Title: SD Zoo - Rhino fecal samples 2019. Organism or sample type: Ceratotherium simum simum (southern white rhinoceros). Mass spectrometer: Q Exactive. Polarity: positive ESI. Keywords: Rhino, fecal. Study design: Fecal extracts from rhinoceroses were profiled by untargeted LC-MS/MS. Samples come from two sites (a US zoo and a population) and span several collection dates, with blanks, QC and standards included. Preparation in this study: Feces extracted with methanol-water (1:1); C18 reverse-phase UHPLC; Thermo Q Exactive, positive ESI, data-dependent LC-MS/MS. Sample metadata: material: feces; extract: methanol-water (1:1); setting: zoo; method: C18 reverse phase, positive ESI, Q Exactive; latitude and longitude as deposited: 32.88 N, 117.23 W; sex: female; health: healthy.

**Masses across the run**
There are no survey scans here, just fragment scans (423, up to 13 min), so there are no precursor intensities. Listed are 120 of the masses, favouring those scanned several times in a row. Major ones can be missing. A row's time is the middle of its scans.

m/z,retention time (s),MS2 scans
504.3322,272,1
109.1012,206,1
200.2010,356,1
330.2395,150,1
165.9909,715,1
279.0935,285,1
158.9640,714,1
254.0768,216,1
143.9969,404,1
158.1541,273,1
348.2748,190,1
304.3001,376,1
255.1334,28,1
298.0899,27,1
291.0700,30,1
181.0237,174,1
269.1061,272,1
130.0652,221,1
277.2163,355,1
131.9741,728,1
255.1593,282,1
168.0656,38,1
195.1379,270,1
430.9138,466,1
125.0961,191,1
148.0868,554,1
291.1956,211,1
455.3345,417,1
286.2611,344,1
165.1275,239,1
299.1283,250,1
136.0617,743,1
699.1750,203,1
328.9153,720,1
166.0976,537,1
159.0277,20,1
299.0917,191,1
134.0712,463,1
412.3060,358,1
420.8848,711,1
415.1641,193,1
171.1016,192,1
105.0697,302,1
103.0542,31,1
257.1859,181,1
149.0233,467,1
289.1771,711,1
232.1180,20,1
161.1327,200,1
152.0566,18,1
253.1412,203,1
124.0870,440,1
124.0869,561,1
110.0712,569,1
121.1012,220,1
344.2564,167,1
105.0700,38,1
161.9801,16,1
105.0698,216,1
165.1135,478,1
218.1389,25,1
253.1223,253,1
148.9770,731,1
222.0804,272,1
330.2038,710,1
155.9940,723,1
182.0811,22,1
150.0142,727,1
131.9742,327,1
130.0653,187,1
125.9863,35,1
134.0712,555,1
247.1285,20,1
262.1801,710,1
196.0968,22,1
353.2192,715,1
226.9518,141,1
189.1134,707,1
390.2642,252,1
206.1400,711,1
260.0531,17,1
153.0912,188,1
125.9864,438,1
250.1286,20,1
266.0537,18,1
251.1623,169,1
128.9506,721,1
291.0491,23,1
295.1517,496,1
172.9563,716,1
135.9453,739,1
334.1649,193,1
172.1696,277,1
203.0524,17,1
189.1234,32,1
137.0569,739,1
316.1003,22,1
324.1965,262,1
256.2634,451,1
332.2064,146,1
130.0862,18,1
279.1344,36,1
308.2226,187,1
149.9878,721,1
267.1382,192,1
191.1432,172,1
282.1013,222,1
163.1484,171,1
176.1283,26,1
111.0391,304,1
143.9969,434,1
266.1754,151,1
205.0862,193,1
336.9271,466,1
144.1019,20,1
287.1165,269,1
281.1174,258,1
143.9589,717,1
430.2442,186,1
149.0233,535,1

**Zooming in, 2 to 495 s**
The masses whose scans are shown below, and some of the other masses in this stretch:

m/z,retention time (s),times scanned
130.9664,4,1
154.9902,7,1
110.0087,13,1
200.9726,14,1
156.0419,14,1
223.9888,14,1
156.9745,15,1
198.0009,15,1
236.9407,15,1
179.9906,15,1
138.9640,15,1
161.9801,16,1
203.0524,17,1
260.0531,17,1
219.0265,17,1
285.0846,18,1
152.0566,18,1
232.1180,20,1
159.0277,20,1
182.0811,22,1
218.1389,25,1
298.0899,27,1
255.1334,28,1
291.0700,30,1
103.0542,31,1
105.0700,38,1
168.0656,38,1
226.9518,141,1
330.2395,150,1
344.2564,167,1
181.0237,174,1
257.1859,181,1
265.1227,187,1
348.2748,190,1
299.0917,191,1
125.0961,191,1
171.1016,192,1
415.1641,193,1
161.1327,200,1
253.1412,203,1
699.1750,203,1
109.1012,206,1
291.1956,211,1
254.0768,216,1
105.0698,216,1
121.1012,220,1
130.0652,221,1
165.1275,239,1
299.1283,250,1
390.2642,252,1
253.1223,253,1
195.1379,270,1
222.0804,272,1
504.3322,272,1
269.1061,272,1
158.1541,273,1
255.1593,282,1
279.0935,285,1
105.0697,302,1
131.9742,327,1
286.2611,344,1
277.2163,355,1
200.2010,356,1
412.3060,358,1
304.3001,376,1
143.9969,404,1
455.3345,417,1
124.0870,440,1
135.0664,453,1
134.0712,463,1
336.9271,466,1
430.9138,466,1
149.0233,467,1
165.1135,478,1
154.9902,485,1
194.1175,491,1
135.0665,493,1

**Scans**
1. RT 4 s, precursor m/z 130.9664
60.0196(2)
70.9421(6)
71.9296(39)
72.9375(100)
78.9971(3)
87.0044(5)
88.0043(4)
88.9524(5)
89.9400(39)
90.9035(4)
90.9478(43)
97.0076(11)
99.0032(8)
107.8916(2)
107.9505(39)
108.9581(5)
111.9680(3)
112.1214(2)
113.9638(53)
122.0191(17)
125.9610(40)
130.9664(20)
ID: Reads as inorganic or metal-containing ion. Estimated probability 0.80.

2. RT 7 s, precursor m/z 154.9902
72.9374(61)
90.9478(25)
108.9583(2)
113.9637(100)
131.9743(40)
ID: Reads as inorganic or metal-containing ion. Estimated probability 0.80.

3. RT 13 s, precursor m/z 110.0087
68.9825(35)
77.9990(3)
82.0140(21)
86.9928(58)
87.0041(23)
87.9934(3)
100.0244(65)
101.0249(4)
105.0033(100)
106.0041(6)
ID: Likely magnesium adduct ion: MgC3H4NO2+. Estimated probability 0.96.

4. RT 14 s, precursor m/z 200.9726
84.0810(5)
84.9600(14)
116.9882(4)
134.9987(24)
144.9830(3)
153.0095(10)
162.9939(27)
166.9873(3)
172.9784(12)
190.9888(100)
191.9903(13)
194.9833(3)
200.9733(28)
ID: Likely calcium adduct ion: CaC8H3NO3+. Estimated probability 0.93.

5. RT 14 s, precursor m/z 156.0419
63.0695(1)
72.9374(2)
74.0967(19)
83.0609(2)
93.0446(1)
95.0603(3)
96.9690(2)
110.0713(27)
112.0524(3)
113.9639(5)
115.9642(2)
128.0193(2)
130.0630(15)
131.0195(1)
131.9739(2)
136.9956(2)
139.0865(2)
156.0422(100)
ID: Reads as inorganic or metal-containing ion. This scan alone may not settle the call. Estimated probability 0.78.

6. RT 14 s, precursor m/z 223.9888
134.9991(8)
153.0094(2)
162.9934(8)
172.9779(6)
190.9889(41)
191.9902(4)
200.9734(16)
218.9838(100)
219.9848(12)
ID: Reads as metal adduct ion. Estimated probability 0.58.

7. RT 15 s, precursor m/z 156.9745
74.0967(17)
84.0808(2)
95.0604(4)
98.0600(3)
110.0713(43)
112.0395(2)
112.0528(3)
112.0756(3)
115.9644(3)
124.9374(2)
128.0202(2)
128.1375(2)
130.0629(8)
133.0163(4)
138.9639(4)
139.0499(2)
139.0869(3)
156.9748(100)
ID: Best ion formula, uncertain: C3H2NaO6+. Possibly formed in the source.

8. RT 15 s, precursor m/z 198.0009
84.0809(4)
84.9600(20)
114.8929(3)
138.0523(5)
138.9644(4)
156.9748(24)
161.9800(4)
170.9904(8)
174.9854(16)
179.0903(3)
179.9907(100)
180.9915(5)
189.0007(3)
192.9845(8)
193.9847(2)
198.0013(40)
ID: C5H5NNaO6+; most likely C5H5NO6 as [M+Na]+. No structure assigned. Estimated probability 0.72.
Peak assignments:
  198.0013: precursor
  179.9907: C5H3NNaO5+ (H2O lost)
  170.9904: C4H4NaO6+ (HCN lost)
  156.9748: C3H2NaO6+ (C2H3N lost)
Possible structures for C5H5NO6 [M+Na]+ (probability):
  N=C(C(=O)O)C(C(=O)O)C(=O)O (in silico): 0.11
  O=C1NC(=O)C(O)(O)C(O)=C1O (in silico): 0.04
  none of these: 0.85

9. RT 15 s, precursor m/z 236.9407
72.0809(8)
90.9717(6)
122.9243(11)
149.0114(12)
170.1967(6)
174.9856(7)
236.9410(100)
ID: Reads as inorganic or metal-containing ion. This scan alone may not settle the call. Estimated probability 0.78.

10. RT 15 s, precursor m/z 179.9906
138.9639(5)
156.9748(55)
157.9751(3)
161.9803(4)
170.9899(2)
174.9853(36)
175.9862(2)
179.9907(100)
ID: Reads as inorganic or metal-containing ion. Estimated probability 0.80.

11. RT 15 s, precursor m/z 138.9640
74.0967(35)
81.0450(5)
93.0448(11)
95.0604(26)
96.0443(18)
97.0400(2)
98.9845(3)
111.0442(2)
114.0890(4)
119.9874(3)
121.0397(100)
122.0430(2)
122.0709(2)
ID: No confident formula. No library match.

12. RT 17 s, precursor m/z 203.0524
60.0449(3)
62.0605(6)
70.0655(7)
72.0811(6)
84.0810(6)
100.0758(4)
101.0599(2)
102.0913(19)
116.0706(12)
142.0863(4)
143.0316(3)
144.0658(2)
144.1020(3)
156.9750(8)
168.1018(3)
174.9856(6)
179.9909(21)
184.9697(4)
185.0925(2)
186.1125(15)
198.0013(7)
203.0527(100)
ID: Precursor loses C2H4O2 to 143.0316. Fragments with one fitting formula: 101.0599 C5H9O2+. No confident formula. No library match.

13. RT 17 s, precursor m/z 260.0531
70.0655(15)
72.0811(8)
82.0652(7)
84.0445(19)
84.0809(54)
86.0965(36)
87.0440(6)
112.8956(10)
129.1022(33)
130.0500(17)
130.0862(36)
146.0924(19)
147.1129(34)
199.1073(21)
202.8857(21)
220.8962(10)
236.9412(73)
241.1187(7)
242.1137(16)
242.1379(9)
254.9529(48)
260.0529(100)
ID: Best ion formula, uncertain: C8H15KNO6+. Another ion of the same compound would help confirm this.

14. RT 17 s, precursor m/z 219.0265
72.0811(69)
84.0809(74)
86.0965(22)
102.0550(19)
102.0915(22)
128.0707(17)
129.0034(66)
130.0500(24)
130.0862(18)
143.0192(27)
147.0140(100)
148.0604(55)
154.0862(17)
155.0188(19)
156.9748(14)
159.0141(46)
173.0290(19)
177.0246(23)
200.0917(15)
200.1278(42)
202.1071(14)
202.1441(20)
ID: Fragments with one fitting formula: 130.0500 C5H8NO3+, 102.0550 C4H8NO2+. No confident formula. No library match.

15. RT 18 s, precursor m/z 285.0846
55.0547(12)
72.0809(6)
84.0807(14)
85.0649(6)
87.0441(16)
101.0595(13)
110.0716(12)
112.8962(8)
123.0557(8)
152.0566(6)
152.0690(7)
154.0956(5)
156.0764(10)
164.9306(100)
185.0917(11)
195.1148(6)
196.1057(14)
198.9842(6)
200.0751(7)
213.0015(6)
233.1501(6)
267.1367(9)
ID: Ion formula C10H18KN2O5+; adduct and structure open. Another ion of the same compound would help confirm this.

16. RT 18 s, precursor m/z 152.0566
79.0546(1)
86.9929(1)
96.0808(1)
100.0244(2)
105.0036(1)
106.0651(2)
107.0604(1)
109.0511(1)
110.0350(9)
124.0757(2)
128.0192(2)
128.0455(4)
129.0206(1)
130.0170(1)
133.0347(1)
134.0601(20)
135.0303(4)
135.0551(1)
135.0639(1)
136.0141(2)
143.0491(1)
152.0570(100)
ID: Ion formula C5H6N5O+; adduct and structure open.

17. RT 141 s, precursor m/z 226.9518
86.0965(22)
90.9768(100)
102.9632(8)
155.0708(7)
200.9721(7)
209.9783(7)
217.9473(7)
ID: Reads as salt cluster ion. Estimated probability 0.65.

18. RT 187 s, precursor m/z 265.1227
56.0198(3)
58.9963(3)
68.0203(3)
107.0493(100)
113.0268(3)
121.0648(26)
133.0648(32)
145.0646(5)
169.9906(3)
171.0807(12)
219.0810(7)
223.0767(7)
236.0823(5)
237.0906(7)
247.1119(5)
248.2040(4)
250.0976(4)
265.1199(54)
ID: Tentative formulas, best first: C18H17O2+ 0.95. If C18H17O2+: assigned product ions: 247.1119 C18H15O+, 237.0906 C16H13O2+, 219.0810 C16H11O+, 171.0807 C12H11O+, 145.0646 C10H9O+, 133.0648 C9H9O+, 121.0648 C8H9O+, 107.0493 C7H7O+. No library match.

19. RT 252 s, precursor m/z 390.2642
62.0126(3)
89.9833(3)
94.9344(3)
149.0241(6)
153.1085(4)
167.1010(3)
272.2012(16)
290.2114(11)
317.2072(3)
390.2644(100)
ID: Ion formula C23H36NO4+; adduct and structure open. Estimated probability 0.93.
Peak assignments:
  390.2644: precursor
  290.2114: C18H28NO2+ (C5H8O2 lost)
  272.2012: C18H26NO+ (C5H10O3 lost)
  149.0241: C8H5O3+

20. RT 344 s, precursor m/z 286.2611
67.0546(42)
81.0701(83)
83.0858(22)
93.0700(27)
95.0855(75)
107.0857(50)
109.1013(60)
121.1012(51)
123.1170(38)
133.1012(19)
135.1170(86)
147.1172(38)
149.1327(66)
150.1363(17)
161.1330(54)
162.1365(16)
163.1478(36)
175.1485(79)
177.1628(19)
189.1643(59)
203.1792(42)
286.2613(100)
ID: Ion formula C21H33+; adduct and structure open. The selected precursor is its M+1 isotope peak. Estimated probability 0.98.

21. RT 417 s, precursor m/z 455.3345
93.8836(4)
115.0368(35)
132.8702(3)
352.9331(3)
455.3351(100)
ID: Ion formula C24H48NaO6+; adduct and structure open. Estimated probability 0.91.
Peak assignments:
  455.3351: precursor
  115.0368: C3H8NaO3+

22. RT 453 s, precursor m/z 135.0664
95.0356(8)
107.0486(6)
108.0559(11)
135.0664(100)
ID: C6H7N4+; most likely C6H6N4 as [M+H]+. No structure assigned. Estimated probability 0.92.
Peak assignments:
  135.0664: precursor
  108.0559: C5H6N3+ (HCN lost)
  107.0486: C5H5N3+•
Possible structures for C6H6N4 [M+H]+ (probability):
  2-(1H-imidazol-2-yl)-1H-imidazole, c1c[nH]c(-c2ncc[nH]2)n1: 0.33
  8H-pyrazino[1,2-a][1,3,5]triazine, C1=CN2C=NC=NC2=CN1: 0.06
  1,7-dihydroimidazo[4,5-d][1,3]diazepine, C1=NCC=c2[nH]cnc2=N1: 0.03
  none of these: 0.58

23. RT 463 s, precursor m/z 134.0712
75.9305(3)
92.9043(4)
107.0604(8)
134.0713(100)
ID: C7H8N3+; most likely C7H7N3 as [M+H]+. No structure assigned. Estimated probability 0.92.
Peak assignments:
  134.0713: precursor
  107.0604: C6H7N2+ (HCN lost)
Possible structures for C7H7N3 [M+H]+ (probability):
  6-Aminoindazole, Nc1ccc2cn[nH]c2c1: 0.05
  1H-indazol-5-amine, Nc1ccc2[nH]ncc2c1: 0.04
  1H-indazol-7-amine, Nc1cccc2cn[nH]c12: 0.03
  none of these: 0.88

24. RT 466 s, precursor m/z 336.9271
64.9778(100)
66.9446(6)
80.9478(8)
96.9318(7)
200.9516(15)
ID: Reads as inorganic or metal-containing ion. Estimated probability 0.65.

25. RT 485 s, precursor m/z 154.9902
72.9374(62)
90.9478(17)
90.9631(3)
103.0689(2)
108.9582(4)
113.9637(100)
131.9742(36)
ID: Reads as inorganic or metal-containing ion. Estimated probability 0.80.

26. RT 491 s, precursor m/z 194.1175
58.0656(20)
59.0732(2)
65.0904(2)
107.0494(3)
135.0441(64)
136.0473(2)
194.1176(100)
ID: [M]+ of C11H16NO2; best candidate, uncertain: (4-carboxyphenyl)methyl-trimethylazanium, C[N+](C)(C)Cc1ccc(C(=O)O)cc1. Estimated probability 0.58.
Peak assignments:
  194.1176: precursor
  135.0441: C8H7O2+ (C3H9N lost)
  107.0494: C7H7O+ (C4H9NO lost)
  58.0656: C3H8N+ (C8H8O2 lost)
Possible structures for C11H16NO2 [M]+ (probability):
  (4-carboxyphenyl)methyl-trimethylazanium, C[N+](C)(C)Cc1ccc(C(=O)O)cc1: 0.58
  (3-carboxyphenyl)methyl-trimethylazanium, C[N+](C)(C)Cc1cccc(C(=O)O)c1: 0.06
  none of these: 0.36

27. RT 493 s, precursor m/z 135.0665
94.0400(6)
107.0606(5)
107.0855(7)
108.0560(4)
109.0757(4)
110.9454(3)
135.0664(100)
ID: Ion formula C6H7N4+; adduct and structure open.

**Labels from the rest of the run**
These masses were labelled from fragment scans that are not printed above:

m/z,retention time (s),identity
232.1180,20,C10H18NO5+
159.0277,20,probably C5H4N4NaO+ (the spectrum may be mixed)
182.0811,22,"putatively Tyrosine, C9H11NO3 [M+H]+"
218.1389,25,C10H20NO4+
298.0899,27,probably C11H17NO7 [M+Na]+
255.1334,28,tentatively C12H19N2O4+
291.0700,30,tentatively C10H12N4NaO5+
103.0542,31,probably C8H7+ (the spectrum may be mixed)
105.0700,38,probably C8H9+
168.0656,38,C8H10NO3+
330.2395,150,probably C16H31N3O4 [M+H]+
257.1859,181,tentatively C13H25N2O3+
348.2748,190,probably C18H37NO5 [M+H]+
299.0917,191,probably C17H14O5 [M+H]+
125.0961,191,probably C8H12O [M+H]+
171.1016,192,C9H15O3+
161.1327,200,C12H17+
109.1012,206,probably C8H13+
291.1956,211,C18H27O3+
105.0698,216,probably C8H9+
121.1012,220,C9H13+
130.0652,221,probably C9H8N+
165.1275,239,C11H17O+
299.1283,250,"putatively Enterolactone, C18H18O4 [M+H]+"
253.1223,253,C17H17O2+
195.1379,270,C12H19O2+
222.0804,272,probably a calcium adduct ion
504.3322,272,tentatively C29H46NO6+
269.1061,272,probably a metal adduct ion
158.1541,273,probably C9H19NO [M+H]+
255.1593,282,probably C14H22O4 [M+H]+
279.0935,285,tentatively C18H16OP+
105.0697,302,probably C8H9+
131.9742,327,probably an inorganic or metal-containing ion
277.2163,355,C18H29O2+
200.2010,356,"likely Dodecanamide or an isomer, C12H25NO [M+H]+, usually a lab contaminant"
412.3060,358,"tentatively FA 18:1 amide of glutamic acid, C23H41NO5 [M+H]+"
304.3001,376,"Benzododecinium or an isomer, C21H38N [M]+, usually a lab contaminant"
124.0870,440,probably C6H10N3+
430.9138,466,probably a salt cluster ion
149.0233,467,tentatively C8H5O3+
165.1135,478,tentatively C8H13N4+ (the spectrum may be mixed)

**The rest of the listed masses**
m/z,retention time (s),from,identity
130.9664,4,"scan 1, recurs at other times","probably an inorganic or metal-containing ion (perhaps background, or a peak's tail)"
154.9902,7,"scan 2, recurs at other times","probably an inorganic or metal-containing ion (perhaps background, or a peak's tail)"
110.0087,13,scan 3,probably a magnesium adduct ion
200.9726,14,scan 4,probably a calcium adduct ion
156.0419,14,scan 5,probably an inorganic or metal-containing ion
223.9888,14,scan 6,probably a metal adduct ion
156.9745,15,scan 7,tentatively C3H2NaO6+
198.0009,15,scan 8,probably C5H5NO6 [M+Na]+
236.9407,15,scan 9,probably an inorganic or metal-containing ion
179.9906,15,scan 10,probably an inorganic or metal-containing ion
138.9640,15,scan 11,not assigned
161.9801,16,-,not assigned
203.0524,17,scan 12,not assigned
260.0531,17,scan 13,tentatively C8H15KNO6+
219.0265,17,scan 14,not assigned
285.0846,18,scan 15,probably C10H18KN2O5+
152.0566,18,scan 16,probably C5H6N5O+
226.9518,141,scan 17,probably a salt cluster ion
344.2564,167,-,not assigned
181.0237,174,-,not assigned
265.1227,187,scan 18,not assigned
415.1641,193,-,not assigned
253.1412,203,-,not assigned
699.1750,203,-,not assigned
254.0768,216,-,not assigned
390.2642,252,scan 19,C23H36NO4+
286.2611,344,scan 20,perhaps an isotope peak of C21H33+
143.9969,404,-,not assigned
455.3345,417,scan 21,C24H48NaO6+
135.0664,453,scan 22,probably C6H6N4 [M+H]+
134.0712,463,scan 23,probably C7H7N3 [M+H]+
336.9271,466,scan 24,probably an inorganic or metal-containing ion
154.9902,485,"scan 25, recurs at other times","probably an inorganic or metal-containing ion (perhaps background, or a peak's tail)"
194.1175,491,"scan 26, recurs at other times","tentatively (4-carboxyphenyl)methyl-trimethylazanium, C11H16NO2 [M]+, usually a lab contaminant (perhaps background, or a peak's tail)"
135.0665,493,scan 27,probably C6H7N4+